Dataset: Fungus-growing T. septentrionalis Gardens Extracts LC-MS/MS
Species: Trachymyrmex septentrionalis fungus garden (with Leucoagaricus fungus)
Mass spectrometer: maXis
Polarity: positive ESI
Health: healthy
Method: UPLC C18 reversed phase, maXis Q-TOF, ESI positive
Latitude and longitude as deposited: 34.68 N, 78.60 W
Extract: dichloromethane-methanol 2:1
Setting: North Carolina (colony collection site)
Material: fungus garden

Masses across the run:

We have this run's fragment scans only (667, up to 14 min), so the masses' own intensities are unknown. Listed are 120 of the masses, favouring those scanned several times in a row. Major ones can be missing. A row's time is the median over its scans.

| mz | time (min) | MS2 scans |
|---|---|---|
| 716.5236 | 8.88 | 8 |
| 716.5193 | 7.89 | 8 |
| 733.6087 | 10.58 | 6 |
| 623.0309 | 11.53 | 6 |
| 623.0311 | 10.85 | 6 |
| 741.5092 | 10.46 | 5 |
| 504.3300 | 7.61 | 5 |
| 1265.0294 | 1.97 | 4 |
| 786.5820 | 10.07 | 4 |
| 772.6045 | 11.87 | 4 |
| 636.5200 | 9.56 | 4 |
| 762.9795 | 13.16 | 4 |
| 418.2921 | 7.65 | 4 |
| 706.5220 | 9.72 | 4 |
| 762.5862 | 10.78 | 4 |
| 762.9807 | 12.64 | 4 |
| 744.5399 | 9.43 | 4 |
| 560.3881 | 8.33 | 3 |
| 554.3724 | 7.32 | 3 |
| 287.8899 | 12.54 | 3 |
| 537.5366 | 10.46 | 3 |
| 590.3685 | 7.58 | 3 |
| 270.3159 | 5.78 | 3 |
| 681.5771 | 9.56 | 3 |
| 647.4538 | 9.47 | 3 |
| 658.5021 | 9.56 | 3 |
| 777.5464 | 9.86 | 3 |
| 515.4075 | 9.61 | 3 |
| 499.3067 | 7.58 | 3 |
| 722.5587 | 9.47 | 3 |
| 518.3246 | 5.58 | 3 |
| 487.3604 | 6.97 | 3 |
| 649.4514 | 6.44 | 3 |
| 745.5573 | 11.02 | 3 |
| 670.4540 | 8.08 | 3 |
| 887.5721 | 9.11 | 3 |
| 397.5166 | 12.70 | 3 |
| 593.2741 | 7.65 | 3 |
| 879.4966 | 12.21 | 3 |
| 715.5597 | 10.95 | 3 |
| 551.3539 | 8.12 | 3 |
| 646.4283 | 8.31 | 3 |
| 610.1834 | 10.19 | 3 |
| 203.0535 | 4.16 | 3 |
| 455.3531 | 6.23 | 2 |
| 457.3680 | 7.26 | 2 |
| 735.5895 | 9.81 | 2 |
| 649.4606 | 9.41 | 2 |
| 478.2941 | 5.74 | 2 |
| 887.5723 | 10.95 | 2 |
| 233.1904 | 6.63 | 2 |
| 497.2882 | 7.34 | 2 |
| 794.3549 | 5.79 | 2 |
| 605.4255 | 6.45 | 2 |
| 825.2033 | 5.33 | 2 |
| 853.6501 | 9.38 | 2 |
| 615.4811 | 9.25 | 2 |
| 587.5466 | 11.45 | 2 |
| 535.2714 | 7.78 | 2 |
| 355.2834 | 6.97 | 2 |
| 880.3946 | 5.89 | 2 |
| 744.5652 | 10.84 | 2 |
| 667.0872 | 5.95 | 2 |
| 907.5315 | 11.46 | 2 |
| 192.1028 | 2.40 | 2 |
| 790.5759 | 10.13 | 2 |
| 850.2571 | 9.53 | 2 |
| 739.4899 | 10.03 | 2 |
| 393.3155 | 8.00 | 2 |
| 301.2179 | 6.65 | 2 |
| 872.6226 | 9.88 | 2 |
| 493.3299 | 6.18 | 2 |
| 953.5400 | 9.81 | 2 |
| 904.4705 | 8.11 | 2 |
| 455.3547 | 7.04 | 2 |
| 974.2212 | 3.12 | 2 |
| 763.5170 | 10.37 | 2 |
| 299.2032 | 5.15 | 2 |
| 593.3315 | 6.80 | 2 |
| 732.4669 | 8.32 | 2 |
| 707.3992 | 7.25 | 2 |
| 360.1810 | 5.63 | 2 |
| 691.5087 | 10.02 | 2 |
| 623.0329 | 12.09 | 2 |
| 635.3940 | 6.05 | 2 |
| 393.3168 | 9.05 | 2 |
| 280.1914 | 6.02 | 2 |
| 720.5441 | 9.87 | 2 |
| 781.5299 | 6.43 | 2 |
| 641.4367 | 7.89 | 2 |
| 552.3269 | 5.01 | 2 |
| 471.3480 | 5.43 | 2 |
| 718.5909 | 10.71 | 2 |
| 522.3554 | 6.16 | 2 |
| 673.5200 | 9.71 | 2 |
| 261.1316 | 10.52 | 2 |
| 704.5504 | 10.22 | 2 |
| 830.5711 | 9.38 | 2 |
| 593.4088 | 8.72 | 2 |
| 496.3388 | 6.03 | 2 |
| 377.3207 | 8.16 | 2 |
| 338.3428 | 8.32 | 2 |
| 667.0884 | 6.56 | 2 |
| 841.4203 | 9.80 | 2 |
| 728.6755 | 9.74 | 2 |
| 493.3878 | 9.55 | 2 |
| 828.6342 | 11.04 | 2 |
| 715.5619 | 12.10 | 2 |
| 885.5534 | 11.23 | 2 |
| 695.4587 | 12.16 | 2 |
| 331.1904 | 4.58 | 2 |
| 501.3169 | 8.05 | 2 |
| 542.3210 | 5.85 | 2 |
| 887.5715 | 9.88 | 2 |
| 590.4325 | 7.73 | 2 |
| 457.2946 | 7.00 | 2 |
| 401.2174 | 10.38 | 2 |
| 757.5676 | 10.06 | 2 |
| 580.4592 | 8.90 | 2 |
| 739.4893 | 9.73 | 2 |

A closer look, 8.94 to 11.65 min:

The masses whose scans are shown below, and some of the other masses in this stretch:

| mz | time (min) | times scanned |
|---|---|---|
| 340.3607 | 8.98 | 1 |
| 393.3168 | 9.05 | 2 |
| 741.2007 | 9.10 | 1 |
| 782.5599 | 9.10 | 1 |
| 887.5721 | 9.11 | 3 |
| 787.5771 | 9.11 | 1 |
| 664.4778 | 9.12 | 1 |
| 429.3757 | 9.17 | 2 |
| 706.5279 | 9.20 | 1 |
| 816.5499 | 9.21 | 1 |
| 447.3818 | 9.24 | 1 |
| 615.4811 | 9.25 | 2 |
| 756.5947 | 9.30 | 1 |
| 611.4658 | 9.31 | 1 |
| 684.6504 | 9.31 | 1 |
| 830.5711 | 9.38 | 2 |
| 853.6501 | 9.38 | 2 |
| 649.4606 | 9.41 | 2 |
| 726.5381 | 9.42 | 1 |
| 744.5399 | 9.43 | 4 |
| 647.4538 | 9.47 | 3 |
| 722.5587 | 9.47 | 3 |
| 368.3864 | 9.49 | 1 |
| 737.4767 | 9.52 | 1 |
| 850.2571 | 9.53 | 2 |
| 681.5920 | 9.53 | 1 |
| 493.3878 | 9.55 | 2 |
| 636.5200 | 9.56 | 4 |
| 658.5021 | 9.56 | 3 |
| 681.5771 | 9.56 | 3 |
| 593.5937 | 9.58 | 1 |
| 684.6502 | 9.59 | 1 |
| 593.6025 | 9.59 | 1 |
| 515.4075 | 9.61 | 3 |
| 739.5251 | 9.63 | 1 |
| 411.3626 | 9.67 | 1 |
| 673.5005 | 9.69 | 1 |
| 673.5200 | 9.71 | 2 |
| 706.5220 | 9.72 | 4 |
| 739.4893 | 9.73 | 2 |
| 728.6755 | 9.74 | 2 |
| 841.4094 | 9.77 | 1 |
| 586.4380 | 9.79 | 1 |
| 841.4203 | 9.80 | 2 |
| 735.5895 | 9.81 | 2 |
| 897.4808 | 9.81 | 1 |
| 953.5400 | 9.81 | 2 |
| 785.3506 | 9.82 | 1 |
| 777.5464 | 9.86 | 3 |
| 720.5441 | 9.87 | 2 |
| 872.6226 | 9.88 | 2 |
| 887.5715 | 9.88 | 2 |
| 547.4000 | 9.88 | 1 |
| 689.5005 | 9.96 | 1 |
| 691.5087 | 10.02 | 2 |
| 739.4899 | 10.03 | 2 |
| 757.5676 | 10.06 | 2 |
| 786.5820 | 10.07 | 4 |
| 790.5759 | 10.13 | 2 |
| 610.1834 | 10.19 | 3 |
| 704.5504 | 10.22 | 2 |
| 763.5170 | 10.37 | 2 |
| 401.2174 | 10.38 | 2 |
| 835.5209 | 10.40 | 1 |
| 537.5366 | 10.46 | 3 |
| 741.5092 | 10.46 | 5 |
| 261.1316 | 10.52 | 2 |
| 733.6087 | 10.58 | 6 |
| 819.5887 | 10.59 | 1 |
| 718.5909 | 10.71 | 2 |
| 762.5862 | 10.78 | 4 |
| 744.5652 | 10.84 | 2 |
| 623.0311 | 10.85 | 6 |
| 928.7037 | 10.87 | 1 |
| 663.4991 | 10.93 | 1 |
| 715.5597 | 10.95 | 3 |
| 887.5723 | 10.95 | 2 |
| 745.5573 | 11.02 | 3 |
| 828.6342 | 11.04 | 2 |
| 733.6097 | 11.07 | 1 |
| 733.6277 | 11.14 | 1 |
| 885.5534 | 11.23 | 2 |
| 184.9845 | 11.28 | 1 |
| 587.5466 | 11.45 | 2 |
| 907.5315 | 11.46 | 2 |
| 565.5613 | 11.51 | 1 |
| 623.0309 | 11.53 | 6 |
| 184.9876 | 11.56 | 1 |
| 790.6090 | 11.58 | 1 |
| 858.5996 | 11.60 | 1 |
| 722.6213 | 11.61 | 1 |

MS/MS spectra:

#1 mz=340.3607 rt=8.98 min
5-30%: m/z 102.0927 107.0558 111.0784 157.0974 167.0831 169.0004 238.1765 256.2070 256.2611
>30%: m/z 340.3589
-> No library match. No formula scored well. By mass alone: 102.0927 C5H12NO+.

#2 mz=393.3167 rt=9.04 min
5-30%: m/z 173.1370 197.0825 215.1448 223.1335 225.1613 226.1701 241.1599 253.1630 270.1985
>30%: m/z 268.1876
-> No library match. No formula scored well.

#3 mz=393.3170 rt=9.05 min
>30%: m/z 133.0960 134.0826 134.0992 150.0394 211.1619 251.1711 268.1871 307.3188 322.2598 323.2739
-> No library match. No formula scored well. Neutral losses: C3H2O3 to 307.3188. By mass alone: 133.0960 C5H13N2O2+.

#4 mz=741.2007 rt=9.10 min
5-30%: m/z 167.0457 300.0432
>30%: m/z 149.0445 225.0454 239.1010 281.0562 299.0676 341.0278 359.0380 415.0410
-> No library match. Tentative formulas, best first: C31H37N2O19+ 0.11.

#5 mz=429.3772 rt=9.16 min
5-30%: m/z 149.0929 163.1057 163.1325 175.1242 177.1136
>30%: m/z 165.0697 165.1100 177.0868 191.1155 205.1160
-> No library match. No formula scored well. By mass alone: 163.1325 C8H19O3+.

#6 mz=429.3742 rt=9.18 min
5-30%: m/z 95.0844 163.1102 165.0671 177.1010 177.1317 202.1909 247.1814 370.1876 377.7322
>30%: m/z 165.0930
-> Tentative composition C29H49O2+. A better scan would help confirm this. Some main peaks are unassigned, so the spectrum may be mixed.

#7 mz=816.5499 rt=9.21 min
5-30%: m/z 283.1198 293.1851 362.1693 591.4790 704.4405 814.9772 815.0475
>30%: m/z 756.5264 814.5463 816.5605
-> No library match. No formula scored well. Neutral losses: C2H4O2 to 756.5264.

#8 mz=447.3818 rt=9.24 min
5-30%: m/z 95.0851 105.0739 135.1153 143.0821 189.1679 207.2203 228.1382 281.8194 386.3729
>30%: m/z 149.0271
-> Tentative composition C29H51O3+. Some main peaks are unassigned, so the spectrum may be mixed.

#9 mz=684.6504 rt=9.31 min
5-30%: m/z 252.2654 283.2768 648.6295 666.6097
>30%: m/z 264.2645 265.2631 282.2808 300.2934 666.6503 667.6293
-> A weak lead: Cer 42:0;O4, C42H85NO5, [M+H]+. Some main peaks are unassigned, so the spectrum may be mixed.

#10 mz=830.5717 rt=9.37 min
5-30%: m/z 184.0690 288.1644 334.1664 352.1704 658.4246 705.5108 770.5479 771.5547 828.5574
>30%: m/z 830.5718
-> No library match. No formula scored well. Neutral losses: C2H4O2 to 770.5479.

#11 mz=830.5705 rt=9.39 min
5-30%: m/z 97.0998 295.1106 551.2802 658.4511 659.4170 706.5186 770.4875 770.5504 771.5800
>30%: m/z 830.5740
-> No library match. No formula scored well. Neutral losses: C2H4O2 to 770.5504.

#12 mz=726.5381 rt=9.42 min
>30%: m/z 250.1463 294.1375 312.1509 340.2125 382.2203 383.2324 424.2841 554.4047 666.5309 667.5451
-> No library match. Tentative formulas, best first: C41H77NO7P+ 0.25; C39H78NNaO7P+ 0.24.

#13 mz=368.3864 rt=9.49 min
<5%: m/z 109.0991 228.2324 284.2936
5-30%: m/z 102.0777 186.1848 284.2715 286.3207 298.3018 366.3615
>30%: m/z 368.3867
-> Tentative composition C24H50NO+. A better scan would help confirm this.

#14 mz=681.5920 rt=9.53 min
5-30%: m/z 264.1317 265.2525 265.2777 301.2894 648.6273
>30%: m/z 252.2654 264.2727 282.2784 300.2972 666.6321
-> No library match. No formula scored well.

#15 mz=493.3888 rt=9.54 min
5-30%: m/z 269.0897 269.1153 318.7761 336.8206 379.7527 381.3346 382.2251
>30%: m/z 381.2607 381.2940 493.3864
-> Tentative composition C28H54NaO5+. A better scan would help confirm this.

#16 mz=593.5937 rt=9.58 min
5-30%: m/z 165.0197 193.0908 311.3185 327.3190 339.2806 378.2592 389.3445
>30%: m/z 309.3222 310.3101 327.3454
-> Tentative composition C38H77N2O2+. Estimated probability 0.58.
Peak formulas, by exact mass:
310.3101 C20H40NO+
Candidates for C38H76N2O2 [M+H]+, with the chance of each:
CCCCCCCCCCCCCCCCCC(=O)NCCNC(=O)CCCCCCCCCCCCCCCCC 0.38
CC(C)CCCCCCCCCCCCCCC(=O)NCCNC(=O)CCCCCCCCCCCCCCC(C)C 0.03
not listed 0.59

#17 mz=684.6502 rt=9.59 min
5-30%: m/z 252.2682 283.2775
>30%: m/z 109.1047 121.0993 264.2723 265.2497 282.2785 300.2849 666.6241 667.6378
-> Probably Cer 42:0;O4, C42H85NO5, as [M+H]+. Some main peaks are unassigned, so the spectrum may be mixed.

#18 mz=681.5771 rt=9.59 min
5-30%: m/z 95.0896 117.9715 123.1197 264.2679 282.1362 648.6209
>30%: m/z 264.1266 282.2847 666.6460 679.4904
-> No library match. No formula scored well.

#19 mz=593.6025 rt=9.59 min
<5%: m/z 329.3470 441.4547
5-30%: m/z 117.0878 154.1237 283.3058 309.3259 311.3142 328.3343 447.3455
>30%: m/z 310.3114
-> Tentative composition C38H77N2O2+. A better scan would help confirm this. Estimated probability 0.64.
Peak formulas, by exact mass:
310.3114 C20H40NO+
309.3259 C20H41N2+
154.1237 C9H16NO+
Candidates for C38H76N2O2 [M+H]+, with the chance of each:
CCCCCCCCCCCCCCCCCC(=O)NCCNC(=O)CCCCCCCCCCCCCCCCC 0.27
not listed 0.73

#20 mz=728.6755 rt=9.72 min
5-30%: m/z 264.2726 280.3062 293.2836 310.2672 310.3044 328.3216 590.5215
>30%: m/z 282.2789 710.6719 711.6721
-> A weak lead: Cer 44:0;O5, C44H89NO6, [M+H]+. Estimated probability 0.58.
Peak formulas, by exact mass:
710.6719 C44H88NO5+ (loss of H2O)
328.3216 C20H42NO2+
310.2672 C23H34+•
293.2836 C20H37O+
282.2789 C18H36NO+

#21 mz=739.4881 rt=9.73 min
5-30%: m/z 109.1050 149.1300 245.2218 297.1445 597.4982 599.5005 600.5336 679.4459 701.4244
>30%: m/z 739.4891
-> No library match. No formula scored well.

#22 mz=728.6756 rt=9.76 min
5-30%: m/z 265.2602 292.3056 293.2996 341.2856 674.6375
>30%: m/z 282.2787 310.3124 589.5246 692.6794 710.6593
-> Tentative composition C44H90NO6+.

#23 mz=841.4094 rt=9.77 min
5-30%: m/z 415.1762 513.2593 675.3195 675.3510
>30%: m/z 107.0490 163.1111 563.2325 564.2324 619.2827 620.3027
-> [M+H]+ of C49H60O12; best candidate, uncertain: CC(C)(C)c1cc(CCC(=O)OCC(COC(=O)CCc2ccc(O)cc2)(COC(=O)CCc2ccc(O)cc2)COC(=O)CCc2ccc(O)cc2)cc(C(C)(C)C)c1O. Estimated probability 0.60. Class: Carboxylic acids and derivatives.
Peak formulas, by exact mass:
675.3195 C39H47O10+ (loss of C10H14O2)
620.3027 C36H44O9+•
564.2324 C32H36O9+•
563.2325 C32H35O9+
415.1762 C23H27O7+
163.1111 C11H15O+
107.0490 C7H7O+
Candidates for C49H60O12 [M+H]+, with the chance of each:
CC(C)(C)c1cc(CCC(=O)OCC(COC(=O)CCc2ccc(O)cc2)(COC(=O)CCc2ccc(O)cc2)COC(=O)CCc2ccc(O)cc2)cc(C(C)(C)C)c1O 0.60
not listed 0.40

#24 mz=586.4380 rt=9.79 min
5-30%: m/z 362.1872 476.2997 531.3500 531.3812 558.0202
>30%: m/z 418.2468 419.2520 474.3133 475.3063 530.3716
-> Tentative composition C36H61NO3P+. A better scan would help confirm this.

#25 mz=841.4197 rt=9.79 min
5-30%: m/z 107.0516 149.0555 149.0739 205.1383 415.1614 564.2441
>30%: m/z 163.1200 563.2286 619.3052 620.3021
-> [M+H]+ of C49H60O12; best candidate, uncertain: CC(C)(C)c1cc(CCC(=O)OCC(COC(=O)CCc2ccc(O)cc2)(COC(=O)CCc2ccc(O)cc2)COC(=O)CCc2ccc(O)cc2)cc(C(C)(C)C)c1O. Estimated probability 0.59. Class: Carboxylic acids and derivatives. A better scan would help confirm this.
Peak formulas, by exact mass:
620.3021 C36H44O9+•
619.3052 C40H43O6+
563.2286 C32H35O9+
415.1614 C19H27O10+
Candidates for C49H60O12 [M+H]+, with the chance of each:
CC(C)(C)c1cc(CCC(=O)OCC(COC(=O)CCc2ccc(O)cc2)(COC(=O)CCc2ccc(O)cc2)COC(=O)CCc2ccc(O)cc2)cc(C(C)(C)C)c1O 0.59
not listed 0.41

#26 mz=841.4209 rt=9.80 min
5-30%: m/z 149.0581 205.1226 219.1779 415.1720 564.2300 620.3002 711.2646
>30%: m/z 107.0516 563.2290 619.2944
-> [M+H]+ of C49H60O12; best candidate, uncertain: CC(C)(C)c1cc(CCC(=O)OCC(COC(=O)CCc2ccc(O)cc2)(COC(=O)CCc2ccc(O)cc2)COC(=O)CCc2ccc(O)cc2)cc(C(C)(C)C)c1O. Estimated probability 0.61. Class: Carboxylic acids and derivatives.
Peak formulas, by exact mass:
619.2944 C36H43O9+
563.2290 C32H35O9+
415.1720 C30H23O2+
205.1226 C13H17O2+
Candidates for C49H60O12 [M+H]+, with the chance of each:
CC(C)(C)c1cc(CCC(=O)OCC(COC(=O)CCc2ccc(O)cc2)(COC(=O)CCc2ccc(O)cc2)COC(=O)CCc2ccc(O)cc2)cc(C(C)(C)C)c1O 0.61
not listed 0.39

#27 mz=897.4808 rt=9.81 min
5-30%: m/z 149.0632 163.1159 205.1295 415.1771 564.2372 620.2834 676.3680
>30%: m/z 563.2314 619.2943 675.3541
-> Tentative composition C53H69O12+. Estimated probability 0.57.
Peak formulas, by exact mass:
675.3541 C40H51O9+
620.2834 C32H44O12+•
619.2943 C36H43O9+
563.2314 C32H35O9+
415.1771 C23H27O7+
Candidates for C53H68O12 [M+H]+, with the chance of each:
CC(C)(C)c1cc(CCC(=O)OCC(COC(=O)CCc2ccc(O)cc2)(COC(=O)CCc2ccc(O)cc2)COC(=O)CCc2cc(C(C)(C)C)c(O)c(C(C)(C)C)c2)ccc1O (in silico) 0.14
not listed 0.86

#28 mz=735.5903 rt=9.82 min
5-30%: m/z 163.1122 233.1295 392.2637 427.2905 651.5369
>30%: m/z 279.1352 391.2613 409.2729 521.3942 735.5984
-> Tentative composition C43H79N2O7+. Estimated probability 0.59.
Peak formulas, by exact mass:
521.3942 C30H53N2O5+
427.2905 C23H41NO6+•
409.2729 C22H37N2O5+
279.1352 C14H19N2O4+
233.1295 C13H17N2O2+
163.1122 C11H15O+

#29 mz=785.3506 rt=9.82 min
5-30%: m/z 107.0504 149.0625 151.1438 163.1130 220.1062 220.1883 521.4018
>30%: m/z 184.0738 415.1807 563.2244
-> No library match. No formula scored well. By mass alone: 163.1130 C11H15O+, 107.0504 C7H7O+.

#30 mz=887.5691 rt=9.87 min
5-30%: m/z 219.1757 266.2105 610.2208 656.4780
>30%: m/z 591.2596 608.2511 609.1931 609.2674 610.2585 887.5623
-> Tentative composition C55H75N4O6+. Estimated probability 0.58.
Peak formulas, by exact mass:
887.5623 precursor
609.2674 C35H37N4O6+
591.2596 C35H35N4O5+
266.2105 C16H28NO2+
219.1757 C15H23O+
Candidates for C55H74N4O6 [M+H]+, with the chance of each:
Bacteriochlorophyll B, CC=C1c2cc3[nH]c4c(c3C)C(=O)C(C(=O)OC)c4c3nc(cc4[nH]c(cc(n2)C1C)c(C(C)=O)c4C)C(C)C3CCC(=O)OCC=C(C)CCCC(C)CCCC(C)CCCC(C)C 0.21
not listed 0.79

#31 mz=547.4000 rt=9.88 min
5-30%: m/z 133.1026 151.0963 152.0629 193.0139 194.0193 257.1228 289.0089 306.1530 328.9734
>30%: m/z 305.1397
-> Tentative composition C33H55O6+. Estimated probability 0.81. Class: Benzene and substituted derivatives.
Peak formulas, by exact mass:
305.1397 C17H21O5+
193.0139 C9H5O5+
152.0629 C12H8+•
151.0963 C6H15O4+
133.1026 C10H13+

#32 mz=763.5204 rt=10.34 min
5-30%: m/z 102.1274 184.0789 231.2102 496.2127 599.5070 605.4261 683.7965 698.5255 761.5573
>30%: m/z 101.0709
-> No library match. No formula scored well. By mass alone: 102.1274 C6H16N+, 101.0709 C4H9N2O+.

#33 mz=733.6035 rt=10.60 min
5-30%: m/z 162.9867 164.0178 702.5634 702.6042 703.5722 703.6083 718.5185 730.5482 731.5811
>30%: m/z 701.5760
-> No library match. No formula scored well. Neutral losses: CH5N to 702.5634, CH4O to 701.5760.

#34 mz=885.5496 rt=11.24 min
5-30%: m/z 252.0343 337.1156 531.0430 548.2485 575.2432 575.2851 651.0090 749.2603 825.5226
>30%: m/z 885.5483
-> Tentative composition C55H73N4O6+. This ion alone may not settle the call.

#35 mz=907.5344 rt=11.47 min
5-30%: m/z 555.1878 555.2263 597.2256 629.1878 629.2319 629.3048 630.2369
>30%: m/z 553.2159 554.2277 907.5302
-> Tentative composition C55H72N4NaO6+. Estimated probability 0.51.
Peak formulas, by exact mass:
907.5302 precursor
553.2159 C36H29N2O4+
Candidates for C55H72N4O6 [M+Na]+, with the chance of each:
Pheophytin-b, C=Cc1c(C)c2cc3nc(c4c5[nH]c(cc6nc(cc1[nH]2)C(C=O)=C6CC)c(C)c5C(=O)C4C(=O)OC)C(CCC(=O)OCC=C(C)CCCC(C)CCCC(C)CCCC(C)C)C3C 0.12
not listed 0.88

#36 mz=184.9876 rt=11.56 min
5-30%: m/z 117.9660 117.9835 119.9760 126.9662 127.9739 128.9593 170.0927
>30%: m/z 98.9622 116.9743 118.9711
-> Likely inorganic or metal-containing ion. Estimated probability 0.80.

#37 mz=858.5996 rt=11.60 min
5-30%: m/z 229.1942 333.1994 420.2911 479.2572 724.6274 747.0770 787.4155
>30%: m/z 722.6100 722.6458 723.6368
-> A weak lead: PC 42:8, C50H84NO8P, [M+H]+. Estimated probability 0.58.
Peak formulas, by exact mass:
724.6274 C47H82NO4+ (loss of C3H3O4P)
722.6458 C48H84NO3+ (loss of C2HO5P)
722.6100 C47H80NO4+ (loss of C3H5O4P)
479.2572 C26H40O6P+
420.2911 C28H38NO2+
229.1942 C17H25+

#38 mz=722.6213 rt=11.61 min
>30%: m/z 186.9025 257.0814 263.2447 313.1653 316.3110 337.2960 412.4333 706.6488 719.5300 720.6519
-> Ion formula C42H85NNaO6+; adduct and structure open. This ion alone may not settle the call.

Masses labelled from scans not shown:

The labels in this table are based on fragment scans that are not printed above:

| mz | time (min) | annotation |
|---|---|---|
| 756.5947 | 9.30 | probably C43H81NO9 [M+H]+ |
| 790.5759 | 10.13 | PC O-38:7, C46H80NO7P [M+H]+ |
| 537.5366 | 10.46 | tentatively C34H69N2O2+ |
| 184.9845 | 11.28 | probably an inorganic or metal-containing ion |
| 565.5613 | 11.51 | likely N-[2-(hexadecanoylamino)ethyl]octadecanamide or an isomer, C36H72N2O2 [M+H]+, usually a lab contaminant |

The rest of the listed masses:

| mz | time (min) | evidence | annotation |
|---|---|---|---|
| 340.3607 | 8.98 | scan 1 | unknown |
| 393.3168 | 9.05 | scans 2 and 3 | unknown |
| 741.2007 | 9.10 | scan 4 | unknown |
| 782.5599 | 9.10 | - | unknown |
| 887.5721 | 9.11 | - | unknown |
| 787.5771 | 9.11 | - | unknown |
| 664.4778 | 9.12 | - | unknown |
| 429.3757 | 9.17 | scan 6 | tentatively C29H49O2+ (the spectrum may be mixed) |
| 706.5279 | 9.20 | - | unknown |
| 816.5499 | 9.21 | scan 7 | unknown |
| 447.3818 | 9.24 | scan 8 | tentatively C29H51O3+ (the spectrum may be mixed) |
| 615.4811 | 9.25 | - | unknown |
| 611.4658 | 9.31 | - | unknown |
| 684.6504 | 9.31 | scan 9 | tentatively Cer 42:0;O4, C42H85NO5 [M+H]+ (the spectrum may be mixed) |
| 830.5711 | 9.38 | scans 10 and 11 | unknown |
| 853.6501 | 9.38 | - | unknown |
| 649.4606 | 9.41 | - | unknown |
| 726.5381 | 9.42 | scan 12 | unknown |
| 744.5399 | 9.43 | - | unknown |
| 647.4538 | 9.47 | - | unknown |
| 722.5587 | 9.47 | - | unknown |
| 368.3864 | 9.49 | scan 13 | tentatively C24H50NO+ |
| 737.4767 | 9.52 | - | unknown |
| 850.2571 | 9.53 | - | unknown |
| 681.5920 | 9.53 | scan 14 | unknown |
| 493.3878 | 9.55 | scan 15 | tentatively C28H54NaO5+ |
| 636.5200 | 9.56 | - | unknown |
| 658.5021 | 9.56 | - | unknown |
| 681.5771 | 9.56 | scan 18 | unknown |
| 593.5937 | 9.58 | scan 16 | tentatively C38H77N2O2+ |
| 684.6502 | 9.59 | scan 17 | likely Cer 42:0;O4, C42H85NO5 [M+H]+ (the spectrum may be mixed) |
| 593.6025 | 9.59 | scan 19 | tentatively C38H77N2O2+ |
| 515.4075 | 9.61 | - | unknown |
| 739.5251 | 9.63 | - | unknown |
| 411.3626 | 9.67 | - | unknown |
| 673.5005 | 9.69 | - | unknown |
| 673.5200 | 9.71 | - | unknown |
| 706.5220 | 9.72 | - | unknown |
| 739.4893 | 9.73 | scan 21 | unknown |
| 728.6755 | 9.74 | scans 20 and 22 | tentatively Cer 44:0;O5, C44H89NO6 [M+H]+ |
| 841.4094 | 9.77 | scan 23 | tentatively CC(C)(C)c1cc(CCC(=O)OCC(COC(=O)CCc2ccc(O)cc2)(COC(=O)CCc2ccc(O)cc2)COC(=O)CCc2ccc(O)cc2)cc(C(C)(C)C)c1O, C49H60O12 [M+H]+, usually a lab contaminant |
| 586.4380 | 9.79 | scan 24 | tentatively C36H61NO3P+ |
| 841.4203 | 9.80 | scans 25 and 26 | tentatively CC(C)(C)c1cc(CCC(=O)OCC(COC(=O)CCc2ccc(O)cc2)(COC(=O)CCc2ccc(O)cc2)COC(=O)CCc2ccc(O)cc2)cc(C(C)(C)C)c1O, C49H60O12 [M+H]+, usually a lab contaminant |
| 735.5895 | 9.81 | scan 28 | tentatively C43H79N2O7+ |
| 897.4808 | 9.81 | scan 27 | tentatively C53H69O12+ |
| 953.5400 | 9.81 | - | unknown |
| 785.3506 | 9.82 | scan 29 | unknown |
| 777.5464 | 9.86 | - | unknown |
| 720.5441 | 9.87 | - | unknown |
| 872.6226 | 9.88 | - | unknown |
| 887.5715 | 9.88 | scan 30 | tentatively C55H75N4O6+ |
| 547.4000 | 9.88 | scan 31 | tentatively C33H55O6+ |
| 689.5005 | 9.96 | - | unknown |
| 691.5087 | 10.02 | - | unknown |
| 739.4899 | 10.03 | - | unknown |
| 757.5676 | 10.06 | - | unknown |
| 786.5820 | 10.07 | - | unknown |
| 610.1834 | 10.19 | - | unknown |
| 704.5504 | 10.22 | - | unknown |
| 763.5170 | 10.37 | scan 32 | unknown |
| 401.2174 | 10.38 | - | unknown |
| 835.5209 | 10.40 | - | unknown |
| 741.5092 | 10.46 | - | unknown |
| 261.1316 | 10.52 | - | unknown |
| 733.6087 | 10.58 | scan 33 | unknown |
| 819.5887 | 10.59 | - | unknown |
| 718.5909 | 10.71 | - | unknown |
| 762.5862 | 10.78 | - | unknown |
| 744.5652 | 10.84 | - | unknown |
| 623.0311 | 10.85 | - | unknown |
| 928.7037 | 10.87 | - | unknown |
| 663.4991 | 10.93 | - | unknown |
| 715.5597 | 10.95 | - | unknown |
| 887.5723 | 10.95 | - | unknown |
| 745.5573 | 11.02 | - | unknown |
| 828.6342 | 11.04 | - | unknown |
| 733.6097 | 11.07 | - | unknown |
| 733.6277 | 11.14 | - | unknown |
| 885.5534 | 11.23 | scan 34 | tentatively C55H73N4O6+ |
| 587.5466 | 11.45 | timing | probably [M+Na]+ of the molecule that gives 565.5613 (likely N-[2-(hexadecanoylamino)ethyl]octadecanamide or an isomer), usually a lab contaminant |
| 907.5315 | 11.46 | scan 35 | tentatively C55H72N4NaO6+ |
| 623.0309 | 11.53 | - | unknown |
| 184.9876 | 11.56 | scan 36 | probably an inorganic or metal-containing ion |
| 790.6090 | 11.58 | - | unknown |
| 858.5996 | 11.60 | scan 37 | tentatively PC 42:8, C50H84NO8P [M+H]+ |
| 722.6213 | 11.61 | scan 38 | probably C42H85NNaO6+ |

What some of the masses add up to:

- At 11.51 min, 2 masses probably come from one molecule, likely N-[2-(hexadecanoylamino)ethyl]octadecanamide or an isomer (C36H72N2O2), usually a lab contaminant: 565.5613 [M+H]+ and 587.5466 [M+Na]+.